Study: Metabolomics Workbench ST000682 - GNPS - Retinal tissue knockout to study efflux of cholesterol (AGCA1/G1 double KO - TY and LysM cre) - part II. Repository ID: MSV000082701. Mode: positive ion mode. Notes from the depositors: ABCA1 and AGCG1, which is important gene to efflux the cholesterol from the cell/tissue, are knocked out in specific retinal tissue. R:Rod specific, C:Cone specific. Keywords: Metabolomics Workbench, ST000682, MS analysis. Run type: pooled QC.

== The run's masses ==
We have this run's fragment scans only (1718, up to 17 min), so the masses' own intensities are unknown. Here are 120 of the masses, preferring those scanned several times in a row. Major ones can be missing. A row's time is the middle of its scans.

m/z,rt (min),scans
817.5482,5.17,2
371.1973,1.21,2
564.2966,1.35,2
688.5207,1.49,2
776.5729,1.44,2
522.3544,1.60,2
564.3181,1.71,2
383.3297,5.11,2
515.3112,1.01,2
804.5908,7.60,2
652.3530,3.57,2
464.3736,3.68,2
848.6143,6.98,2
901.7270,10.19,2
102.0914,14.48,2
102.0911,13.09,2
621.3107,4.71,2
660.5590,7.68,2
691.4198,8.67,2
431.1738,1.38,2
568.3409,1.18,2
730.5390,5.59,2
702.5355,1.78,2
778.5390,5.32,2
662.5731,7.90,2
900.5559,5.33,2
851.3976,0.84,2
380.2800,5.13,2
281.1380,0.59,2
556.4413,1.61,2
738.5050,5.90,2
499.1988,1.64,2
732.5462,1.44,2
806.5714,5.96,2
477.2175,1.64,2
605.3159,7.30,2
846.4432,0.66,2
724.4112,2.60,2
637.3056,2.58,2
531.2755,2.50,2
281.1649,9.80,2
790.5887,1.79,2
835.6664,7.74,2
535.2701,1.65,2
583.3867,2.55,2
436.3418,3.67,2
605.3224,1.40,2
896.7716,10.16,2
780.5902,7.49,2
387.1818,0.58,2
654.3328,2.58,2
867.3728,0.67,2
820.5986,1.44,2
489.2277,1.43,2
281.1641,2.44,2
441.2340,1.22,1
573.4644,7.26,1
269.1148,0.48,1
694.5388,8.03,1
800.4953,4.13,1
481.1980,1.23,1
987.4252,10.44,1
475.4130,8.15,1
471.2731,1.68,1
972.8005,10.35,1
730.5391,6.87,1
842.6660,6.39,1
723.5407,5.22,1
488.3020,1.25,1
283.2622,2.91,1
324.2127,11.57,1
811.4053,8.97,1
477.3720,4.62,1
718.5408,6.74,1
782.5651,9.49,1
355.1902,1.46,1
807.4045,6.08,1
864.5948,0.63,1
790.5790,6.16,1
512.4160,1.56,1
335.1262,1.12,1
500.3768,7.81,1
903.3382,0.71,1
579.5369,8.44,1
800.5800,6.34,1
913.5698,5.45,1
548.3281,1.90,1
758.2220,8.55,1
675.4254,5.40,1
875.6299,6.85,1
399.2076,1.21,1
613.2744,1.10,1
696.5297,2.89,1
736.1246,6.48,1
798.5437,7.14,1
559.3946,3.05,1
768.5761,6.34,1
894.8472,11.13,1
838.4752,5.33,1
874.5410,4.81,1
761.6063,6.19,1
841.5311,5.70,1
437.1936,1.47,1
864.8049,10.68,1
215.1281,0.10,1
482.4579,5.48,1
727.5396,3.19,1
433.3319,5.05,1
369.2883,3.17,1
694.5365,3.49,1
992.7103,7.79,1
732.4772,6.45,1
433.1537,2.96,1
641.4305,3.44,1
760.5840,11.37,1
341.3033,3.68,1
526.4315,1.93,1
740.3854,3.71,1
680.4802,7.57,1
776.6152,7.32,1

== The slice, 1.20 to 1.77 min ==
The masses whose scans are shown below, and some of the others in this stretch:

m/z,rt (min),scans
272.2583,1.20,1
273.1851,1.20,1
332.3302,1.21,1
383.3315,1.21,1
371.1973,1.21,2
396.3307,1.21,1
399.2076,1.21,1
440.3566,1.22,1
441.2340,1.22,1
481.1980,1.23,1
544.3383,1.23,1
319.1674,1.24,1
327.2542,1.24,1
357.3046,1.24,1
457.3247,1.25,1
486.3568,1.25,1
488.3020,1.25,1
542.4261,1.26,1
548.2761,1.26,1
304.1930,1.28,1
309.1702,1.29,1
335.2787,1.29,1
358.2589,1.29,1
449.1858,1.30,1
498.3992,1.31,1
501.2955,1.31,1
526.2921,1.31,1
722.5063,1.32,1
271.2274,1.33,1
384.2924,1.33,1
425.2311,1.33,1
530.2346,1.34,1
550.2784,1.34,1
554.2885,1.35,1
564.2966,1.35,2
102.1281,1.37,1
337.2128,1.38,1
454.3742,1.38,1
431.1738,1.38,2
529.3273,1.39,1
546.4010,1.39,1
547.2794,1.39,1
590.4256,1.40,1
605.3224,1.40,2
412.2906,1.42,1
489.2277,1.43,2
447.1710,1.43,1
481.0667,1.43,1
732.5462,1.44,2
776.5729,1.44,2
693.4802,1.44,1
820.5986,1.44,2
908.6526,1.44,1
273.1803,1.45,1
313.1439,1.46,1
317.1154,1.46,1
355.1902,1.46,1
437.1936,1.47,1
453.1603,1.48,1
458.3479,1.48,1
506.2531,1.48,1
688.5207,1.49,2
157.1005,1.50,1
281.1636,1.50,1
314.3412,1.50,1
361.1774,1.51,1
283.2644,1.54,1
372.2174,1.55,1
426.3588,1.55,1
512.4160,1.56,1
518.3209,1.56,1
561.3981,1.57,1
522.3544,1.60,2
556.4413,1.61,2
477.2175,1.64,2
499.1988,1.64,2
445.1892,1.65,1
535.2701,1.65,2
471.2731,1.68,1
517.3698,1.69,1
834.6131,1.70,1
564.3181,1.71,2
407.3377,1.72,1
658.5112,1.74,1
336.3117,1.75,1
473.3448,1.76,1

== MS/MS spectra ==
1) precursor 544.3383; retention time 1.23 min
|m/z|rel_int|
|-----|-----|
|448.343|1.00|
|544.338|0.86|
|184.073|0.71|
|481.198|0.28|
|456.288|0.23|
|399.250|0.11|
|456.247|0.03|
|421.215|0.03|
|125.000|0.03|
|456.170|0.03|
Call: Best ion formula, uncertain: C26H52NNaO7P+.

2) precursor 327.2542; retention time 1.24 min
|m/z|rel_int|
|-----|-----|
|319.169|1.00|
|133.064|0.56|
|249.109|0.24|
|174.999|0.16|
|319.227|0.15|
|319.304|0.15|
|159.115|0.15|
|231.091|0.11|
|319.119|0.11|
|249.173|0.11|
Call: Best ion formula, uncertain: C19H35O4+. The call may need more than this one scan. Some main peaks are unassigned, so the spectrum may be mixed.

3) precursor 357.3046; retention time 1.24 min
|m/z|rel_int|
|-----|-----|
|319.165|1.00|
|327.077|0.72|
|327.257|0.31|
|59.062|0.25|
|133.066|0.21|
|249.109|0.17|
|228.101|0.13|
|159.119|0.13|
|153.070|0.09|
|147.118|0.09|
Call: Low-mass fragments fit 147.118 C11H15+. Formula: undetermined. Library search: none.

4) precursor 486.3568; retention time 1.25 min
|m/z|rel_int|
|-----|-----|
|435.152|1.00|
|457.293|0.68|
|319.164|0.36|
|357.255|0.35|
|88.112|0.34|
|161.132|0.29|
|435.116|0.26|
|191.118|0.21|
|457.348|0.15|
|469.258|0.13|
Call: Low-mass fragments fit 161.132 C12H17+, 88.112 C5H14N+. Formula: undetermined. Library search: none.

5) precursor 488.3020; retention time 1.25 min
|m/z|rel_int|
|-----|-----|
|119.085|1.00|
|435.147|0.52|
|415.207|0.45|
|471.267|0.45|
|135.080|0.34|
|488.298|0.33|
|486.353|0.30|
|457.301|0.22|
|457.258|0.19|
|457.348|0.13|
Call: Neutral losses: CH5N to 457.258. Low-mass fragments fit 119.085 C9H11+. Formula: undetermined. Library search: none.

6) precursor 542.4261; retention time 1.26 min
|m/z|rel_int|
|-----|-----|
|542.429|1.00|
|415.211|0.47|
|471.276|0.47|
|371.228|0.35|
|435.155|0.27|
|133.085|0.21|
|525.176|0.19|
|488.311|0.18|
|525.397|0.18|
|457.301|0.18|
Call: Best ion formula, uncertain: C27H60NO9+. The call may need more than this one scan. Some main peaks are unassigned, so the spectrum may be mixed.

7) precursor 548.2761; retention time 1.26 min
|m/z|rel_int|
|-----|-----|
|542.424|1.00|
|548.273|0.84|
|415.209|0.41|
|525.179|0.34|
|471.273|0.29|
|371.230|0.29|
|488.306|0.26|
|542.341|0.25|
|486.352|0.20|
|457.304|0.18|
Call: Best ion formula, uncertain: C27H44NNaO7P+. The call may need more than this one scan.

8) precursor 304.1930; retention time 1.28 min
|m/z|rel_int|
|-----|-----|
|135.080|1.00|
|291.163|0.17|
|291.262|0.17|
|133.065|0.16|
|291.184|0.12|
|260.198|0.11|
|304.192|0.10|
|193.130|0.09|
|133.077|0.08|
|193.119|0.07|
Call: Tentative formulas, best first: C18H26NO3+, score 0.21; C15H30NO3S+, score 0.09. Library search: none.

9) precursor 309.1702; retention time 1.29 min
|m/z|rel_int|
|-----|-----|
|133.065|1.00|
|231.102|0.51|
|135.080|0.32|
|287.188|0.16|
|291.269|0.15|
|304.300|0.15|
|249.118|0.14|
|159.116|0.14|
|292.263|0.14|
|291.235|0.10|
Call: Likely formula C17H24O5 ([M+H]+, ion C17H25O5+).
Peaks: 133.065: C9H9O+; 135.080: C9H11O+; 159.116: C12H15+; 231.102: C14H15O3+

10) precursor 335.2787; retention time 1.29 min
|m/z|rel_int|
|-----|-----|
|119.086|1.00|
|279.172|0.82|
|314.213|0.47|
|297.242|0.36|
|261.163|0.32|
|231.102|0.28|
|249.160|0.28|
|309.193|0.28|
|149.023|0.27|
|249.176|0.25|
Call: Low-mass fragments fit 119.086 C9H11+. Formula: undetermined. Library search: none.

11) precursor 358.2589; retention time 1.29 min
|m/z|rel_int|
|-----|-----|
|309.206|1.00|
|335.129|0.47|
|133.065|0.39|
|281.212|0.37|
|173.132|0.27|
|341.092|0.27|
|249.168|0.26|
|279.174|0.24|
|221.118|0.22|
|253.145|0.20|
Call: Best ion formula, uncertain: C19H36NO5+. Some main peaks are unassigned, so the spectrum may be mixed.

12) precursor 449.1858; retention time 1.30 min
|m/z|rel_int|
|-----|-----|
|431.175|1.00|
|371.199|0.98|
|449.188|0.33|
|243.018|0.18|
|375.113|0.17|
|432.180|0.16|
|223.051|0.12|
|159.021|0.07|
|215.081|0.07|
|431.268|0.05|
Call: Neutral losses: H2O to 431.175. Tentative formulas, best first: C22H30N2O6P+, score 0.19. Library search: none.

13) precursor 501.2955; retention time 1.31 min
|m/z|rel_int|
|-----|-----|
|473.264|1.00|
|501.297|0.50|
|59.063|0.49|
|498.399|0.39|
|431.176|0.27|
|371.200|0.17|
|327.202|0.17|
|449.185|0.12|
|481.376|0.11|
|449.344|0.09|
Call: Ion formula C24H47NaO7P+; adduct and structure open. This ion alone may not settle the call. Some main peaks are unassigned, so the spectrum may be mixed.

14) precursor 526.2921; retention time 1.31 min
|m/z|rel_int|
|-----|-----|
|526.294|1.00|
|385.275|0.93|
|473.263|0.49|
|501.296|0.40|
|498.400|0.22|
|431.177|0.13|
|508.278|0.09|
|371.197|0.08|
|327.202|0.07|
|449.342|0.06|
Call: Level 3: LPE 22:6 | C27H44NO7P | [M+H]+.
Peaks: 371.197: C19H32O5P+; 385.275: C25H37O3+; 473.263: C24H42O7P+ (C3H3N lost); 526.294: C27H45NO7P+ (precursor)

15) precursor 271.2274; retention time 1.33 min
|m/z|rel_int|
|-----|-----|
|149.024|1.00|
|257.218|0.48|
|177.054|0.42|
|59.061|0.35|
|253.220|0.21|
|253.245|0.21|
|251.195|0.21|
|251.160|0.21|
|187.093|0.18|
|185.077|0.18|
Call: Best ion formula, uncertain: C16H31O3+. Some main peaks are unassigned, so the spectrum may be mixed.

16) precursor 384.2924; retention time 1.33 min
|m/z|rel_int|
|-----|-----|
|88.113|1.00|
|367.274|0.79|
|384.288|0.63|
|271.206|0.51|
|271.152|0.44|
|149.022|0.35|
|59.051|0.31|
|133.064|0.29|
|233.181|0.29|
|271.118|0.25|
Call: Low-mass fragments fit 88.113 C5H14N+. Formula: undetermined. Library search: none.

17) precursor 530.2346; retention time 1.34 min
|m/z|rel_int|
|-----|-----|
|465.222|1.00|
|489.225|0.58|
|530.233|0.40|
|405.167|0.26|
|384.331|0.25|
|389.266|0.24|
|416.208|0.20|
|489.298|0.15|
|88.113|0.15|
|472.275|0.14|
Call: Low-mass fragments fit 88.113 C5H14N+. Formula: undetermined. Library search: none.

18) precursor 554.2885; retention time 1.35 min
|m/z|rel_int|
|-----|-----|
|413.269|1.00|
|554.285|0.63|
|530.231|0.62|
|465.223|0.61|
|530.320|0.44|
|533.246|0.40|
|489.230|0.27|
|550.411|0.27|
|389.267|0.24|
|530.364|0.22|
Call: Neutral losses: C2H8NO4P to 413.269. Formula: undetermined. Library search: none.

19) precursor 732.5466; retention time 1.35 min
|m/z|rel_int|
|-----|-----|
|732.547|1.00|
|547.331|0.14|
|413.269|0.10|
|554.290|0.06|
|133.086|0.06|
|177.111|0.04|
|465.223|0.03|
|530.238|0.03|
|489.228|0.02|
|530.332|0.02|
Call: Likely formula C36H74O13 ([M+NH4]+, ion C36H78NO13+).

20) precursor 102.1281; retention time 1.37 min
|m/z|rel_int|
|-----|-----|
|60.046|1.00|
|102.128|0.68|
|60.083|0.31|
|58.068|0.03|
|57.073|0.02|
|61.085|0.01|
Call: Best ion formula, uncertain: C6H16N+. Some main peaks are unassigned, so the spectrum may be mixed.

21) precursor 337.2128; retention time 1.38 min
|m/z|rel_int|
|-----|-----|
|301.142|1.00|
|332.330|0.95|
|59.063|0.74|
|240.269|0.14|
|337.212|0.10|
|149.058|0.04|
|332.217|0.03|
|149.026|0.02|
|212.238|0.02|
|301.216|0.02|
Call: Reads as metal adduct ion.

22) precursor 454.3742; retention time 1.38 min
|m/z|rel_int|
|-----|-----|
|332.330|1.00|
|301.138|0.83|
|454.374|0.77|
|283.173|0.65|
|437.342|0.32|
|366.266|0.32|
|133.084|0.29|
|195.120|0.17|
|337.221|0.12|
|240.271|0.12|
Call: Best ion formula, uncertain: C23H52NO7+.

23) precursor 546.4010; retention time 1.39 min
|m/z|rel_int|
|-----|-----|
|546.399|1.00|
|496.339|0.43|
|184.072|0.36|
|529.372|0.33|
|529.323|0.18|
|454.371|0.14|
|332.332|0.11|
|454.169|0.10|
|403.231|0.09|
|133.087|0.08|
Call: Neutral losses: NH3 to 529.372. Low-mass fragments fit 133.087 C6H13O3+. Often a marker: 133.087 (polyethylene glycol unit); isomers are possible. Formula: undetermined. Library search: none.

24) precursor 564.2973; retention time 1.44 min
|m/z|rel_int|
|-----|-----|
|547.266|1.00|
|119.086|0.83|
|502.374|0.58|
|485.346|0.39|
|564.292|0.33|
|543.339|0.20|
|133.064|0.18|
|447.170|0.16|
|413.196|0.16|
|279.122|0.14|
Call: Best ion formula, uncertain: C34H38N5O3+.

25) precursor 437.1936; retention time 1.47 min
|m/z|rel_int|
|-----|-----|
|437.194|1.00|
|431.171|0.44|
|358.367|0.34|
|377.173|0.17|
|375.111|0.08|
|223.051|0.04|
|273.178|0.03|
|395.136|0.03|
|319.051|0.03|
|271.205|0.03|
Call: Best ion formula, uncertain: C24H30NaO6+.

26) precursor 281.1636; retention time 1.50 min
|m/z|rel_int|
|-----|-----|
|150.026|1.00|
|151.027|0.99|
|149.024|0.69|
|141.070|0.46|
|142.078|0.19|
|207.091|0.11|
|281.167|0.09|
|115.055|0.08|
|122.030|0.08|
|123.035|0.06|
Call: Low-mass fragments fit 141.070 C11H9+, 115.055 C9H7+. Formula: undetermined. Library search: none.

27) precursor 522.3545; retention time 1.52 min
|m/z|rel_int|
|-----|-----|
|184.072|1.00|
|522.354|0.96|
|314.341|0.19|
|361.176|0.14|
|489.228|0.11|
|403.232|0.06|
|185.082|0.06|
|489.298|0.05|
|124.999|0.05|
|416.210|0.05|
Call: Ion formula C26H53NO7P+; adduct and structure open. Class: Glycerophospholipids.
Peaks: 124.999: C2H6O4P+; 184.072: C5H15NO4P+; 314.341: C20H44NO+; 522.354: C26H53NO7P+ (precursor)

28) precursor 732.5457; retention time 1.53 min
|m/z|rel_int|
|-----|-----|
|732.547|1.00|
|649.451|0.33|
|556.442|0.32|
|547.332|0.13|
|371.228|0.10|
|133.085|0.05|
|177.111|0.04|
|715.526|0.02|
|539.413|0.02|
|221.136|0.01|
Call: Best ion formula, uncertain: C36H78NO13+. A better scan would help confirm this.

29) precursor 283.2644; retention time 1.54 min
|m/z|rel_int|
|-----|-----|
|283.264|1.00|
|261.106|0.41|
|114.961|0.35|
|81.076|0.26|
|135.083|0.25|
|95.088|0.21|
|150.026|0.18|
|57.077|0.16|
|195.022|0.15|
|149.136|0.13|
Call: Formula: undetermined. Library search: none.

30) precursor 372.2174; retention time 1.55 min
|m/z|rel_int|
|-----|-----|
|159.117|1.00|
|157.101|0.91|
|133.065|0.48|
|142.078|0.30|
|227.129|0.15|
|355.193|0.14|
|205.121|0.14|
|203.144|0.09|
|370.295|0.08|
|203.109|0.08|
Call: Best ion formula, uncertain: C22H30NO4+.
Peaks: 133.065: C9H9O+; 142.078: C11H10+•; 157.101: C12H13+; 159.117: C12H15+; 203.144: C14H19O+; 205.121: C13H17O2+; 227.129: C15H17NO+•

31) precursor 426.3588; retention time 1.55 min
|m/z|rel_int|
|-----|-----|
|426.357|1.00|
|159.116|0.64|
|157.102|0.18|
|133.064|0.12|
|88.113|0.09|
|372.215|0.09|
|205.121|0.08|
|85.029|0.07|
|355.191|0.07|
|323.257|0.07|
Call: Tentative formulas, best first: C25H48NO4+, score 0.70. Top candidate: [M+H]+ of C25H47NO4. If C25H48NO4+: fragments: 323.257 C20H35O3+, 159.116 C12H15+, 157.102 C12H13+, 133.064 C9H9O+, 88.113 C5H14N+, 85.029 C4H5O2+. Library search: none.

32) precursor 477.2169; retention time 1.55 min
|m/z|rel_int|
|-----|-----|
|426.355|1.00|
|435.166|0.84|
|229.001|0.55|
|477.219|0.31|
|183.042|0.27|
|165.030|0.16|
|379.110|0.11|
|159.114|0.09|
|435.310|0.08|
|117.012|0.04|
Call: Best ion formula, uncertain: C22H39O7P2+. A better scan would help confirm this.

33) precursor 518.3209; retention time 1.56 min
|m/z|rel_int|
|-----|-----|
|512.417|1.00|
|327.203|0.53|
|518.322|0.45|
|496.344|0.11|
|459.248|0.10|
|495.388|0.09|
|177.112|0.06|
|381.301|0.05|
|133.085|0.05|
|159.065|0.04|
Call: Ion formula C24H50NNaO7P+; adduct and structure open. Some main peaks are unassigned, so the spectrum may be mixed.

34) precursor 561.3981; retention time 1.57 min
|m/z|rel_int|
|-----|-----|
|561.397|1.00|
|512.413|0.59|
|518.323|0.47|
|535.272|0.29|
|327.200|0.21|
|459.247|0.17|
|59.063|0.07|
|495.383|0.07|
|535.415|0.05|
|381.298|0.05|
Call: Ion formula C28H58NaO9+; adduct and structure open. This ion alone may not settle the call. Some main peaks are unassigned, so the spectrum may be mixed.

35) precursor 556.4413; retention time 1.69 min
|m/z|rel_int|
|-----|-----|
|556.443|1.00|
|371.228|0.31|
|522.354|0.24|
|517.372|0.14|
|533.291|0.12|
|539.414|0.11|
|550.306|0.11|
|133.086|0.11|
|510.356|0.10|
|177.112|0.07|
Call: [M+NH4]+ of C28H58O9; a weak lead is Octaethylene glycol monododecyl ether, CCCCCCCCCCCCOCCOCCOCCOCCOCCOCCOCCOCCO or something close to it.

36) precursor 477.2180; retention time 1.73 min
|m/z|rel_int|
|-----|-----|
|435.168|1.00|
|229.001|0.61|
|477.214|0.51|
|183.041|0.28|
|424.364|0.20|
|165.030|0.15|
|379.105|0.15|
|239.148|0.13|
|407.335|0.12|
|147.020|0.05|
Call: Best ion formula, uncertain: C22H39O7P2+.
Peaks: 147.020: C5H8O3P+; 165.030: C5H10O4P+; 229.001: C5H11O6P2+; 379.105: C15H25O7P2+ (C7H14 lost); 435.168: C19H33O7P2+ (C3H6 lost); 477.214: C22H39O7P2+ (precursor)

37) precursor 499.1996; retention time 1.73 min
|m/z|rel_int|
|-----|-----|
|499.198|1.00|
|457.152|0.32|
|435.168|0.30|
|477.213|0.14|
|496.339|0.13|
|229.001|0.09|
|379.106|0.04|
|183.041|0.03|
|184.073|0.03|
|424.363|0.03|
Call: Best ion formula, uncertain: C22H38NaO7P2+. This ion alone may not settle the call.
Peaks: 457.152: C19H32NaO7P2+ (C3H6 lost); 499.198: C22H38NaO7P2+ (precursor)

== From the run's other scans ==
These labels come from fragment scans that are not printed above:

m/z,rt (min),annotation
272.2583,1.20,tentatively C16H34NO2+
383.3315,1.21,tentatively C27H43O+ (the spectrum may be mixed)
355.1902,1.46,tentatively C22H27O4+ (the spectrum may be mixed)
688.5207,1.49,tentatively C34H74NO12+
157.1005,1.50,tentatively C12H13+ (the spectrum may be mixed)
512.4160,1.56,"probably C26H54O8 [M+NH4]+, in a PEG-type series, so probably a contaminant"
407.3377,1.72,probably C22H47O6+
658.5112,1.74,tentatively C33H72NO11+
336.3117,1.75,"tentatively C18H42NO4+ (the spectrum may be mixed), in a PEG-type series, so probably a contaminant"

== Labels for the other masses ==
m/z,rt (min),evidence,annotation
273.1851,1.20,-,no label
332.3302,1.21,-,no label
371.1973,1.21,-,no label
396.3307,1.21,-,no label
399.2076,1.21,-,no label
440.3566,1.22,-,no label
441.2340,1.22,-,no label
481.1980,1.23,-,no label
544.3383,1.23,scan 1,tentatively C26H52NNaO7P+
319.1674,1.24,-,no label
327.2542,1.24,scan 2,tentatively C19H35O4+ (the spectrum may be mixed)
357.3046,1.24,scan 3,no label
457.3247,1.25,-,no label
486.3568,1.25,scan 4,no label
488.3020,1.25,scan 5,no label
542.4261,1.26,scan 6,"tentatively C27H60NO9+ (the spectrum may be mixed), in a PEG-type series, so probably a contaminant"
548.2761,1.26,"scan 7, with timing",probably [M+Na]+ of the molecule that gives 526.2921 (LPE 22:6)
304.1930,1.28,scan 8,no label
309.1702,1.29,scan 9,probably C17H24O5 [M+H]+
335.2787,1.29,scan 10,no label
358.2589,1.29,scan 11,tentatively C19H36NO5+ (the spectrum may be mixed)
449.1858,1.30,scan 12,no label
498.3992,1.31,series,"probably an ethoxylated polymer, in a series with steps of C2H4O"
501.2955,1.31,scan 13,probably C24H47NaO7P+ (the spectrum may be mixed)
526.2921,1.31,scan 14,"LPE 22:6, C27H44NO7P [M+H]+"
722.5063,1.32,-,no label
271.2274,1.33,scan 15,tentatively C16H31O3+ (the spectrum may be mixed)
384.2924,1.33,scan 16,no label
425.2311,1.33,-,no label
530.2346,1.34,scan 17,no label
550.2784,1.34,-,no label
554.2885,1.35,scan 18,no label
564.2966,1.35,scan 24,tentatively C34H38N5O3+
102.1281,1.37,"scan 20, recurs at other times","tentatively C6H16N+ (the spectrum may be mixed) (perhaps background, or a peak's tail)"
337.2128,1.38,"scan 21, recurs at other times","probably a metal adduct ion (perhaps background, or a peak's tail)"
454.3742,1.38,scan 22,"tentatively C23H52NO7+, in a PEG-type series, so probably a contaminant"
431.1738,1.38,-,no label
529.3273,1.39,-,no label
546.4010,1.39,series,"probably an ethoxylated polymer, in a series with steps of C2H4O"
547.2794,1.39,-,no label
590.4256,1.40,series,"probably an ethoxylated polymer, in a series with steps of C2H4O"
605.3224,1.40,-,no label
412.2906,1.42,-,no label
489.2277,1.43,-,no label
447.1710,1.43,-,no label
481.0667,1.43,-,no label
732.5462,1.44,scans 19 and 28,probably C36H74O13 [M+NH4]+
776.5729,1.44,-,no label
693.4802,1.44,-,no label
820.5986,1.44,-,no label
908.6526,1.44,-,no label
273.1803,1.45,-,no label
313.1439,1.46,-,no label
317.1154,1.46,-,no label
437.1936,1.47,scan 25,tentatively C24H30NaO6+
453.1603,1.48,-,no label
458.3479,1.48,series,"probably an ethoxylated polymer, in a series with steps of C2H4O"
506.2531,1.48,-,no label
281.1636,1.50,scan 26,no label
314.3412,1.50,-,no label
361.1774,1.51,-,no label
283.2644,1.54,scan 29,no label
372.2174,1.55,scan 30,tentatively C22H30NO4+
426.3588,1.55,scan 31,no label
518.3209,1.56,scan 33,probably C24H50NNaO7P+ (the spectrum may be mixed)
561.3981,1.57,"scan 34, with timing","probably [M+Na]+ of the molecule that gives 556.4413 (tentatively Octaethylene glycol monododecyl ether or an isomer), usually a lab contaminant"
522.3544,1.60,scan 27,C26H53NO7P+
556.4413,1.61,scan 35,"tentatively Octaethylene glycol monododecyl ether or an isomer, C28H58O9 [M+NH4]+, usually a lab contaminant"
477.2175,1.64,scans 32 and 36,tentatively C22H39O7P2+
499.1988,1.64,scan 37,tentatively C22H38NaO7P2+
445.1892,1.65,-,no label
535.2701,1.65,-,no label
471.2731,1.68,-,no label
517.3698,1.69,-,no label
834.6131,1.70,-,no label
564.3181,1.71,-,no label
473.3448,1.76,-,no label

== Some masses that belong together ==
- At 1.31 min, 2 masses probably come from one molecule, LPE 22:6 (C27H44NO7P): 526.2921 [M+H]+ and 548.2761 [M+Na]+.
- At 1.61 min, 2 masses probably come from one molecule, tentatively Octaethylene glycol monododecyl ether or an isomer (C28H58O9), usually a lab contaminant: 556.4413 [M+NH4]+ and 561.3981 [M+Na]+.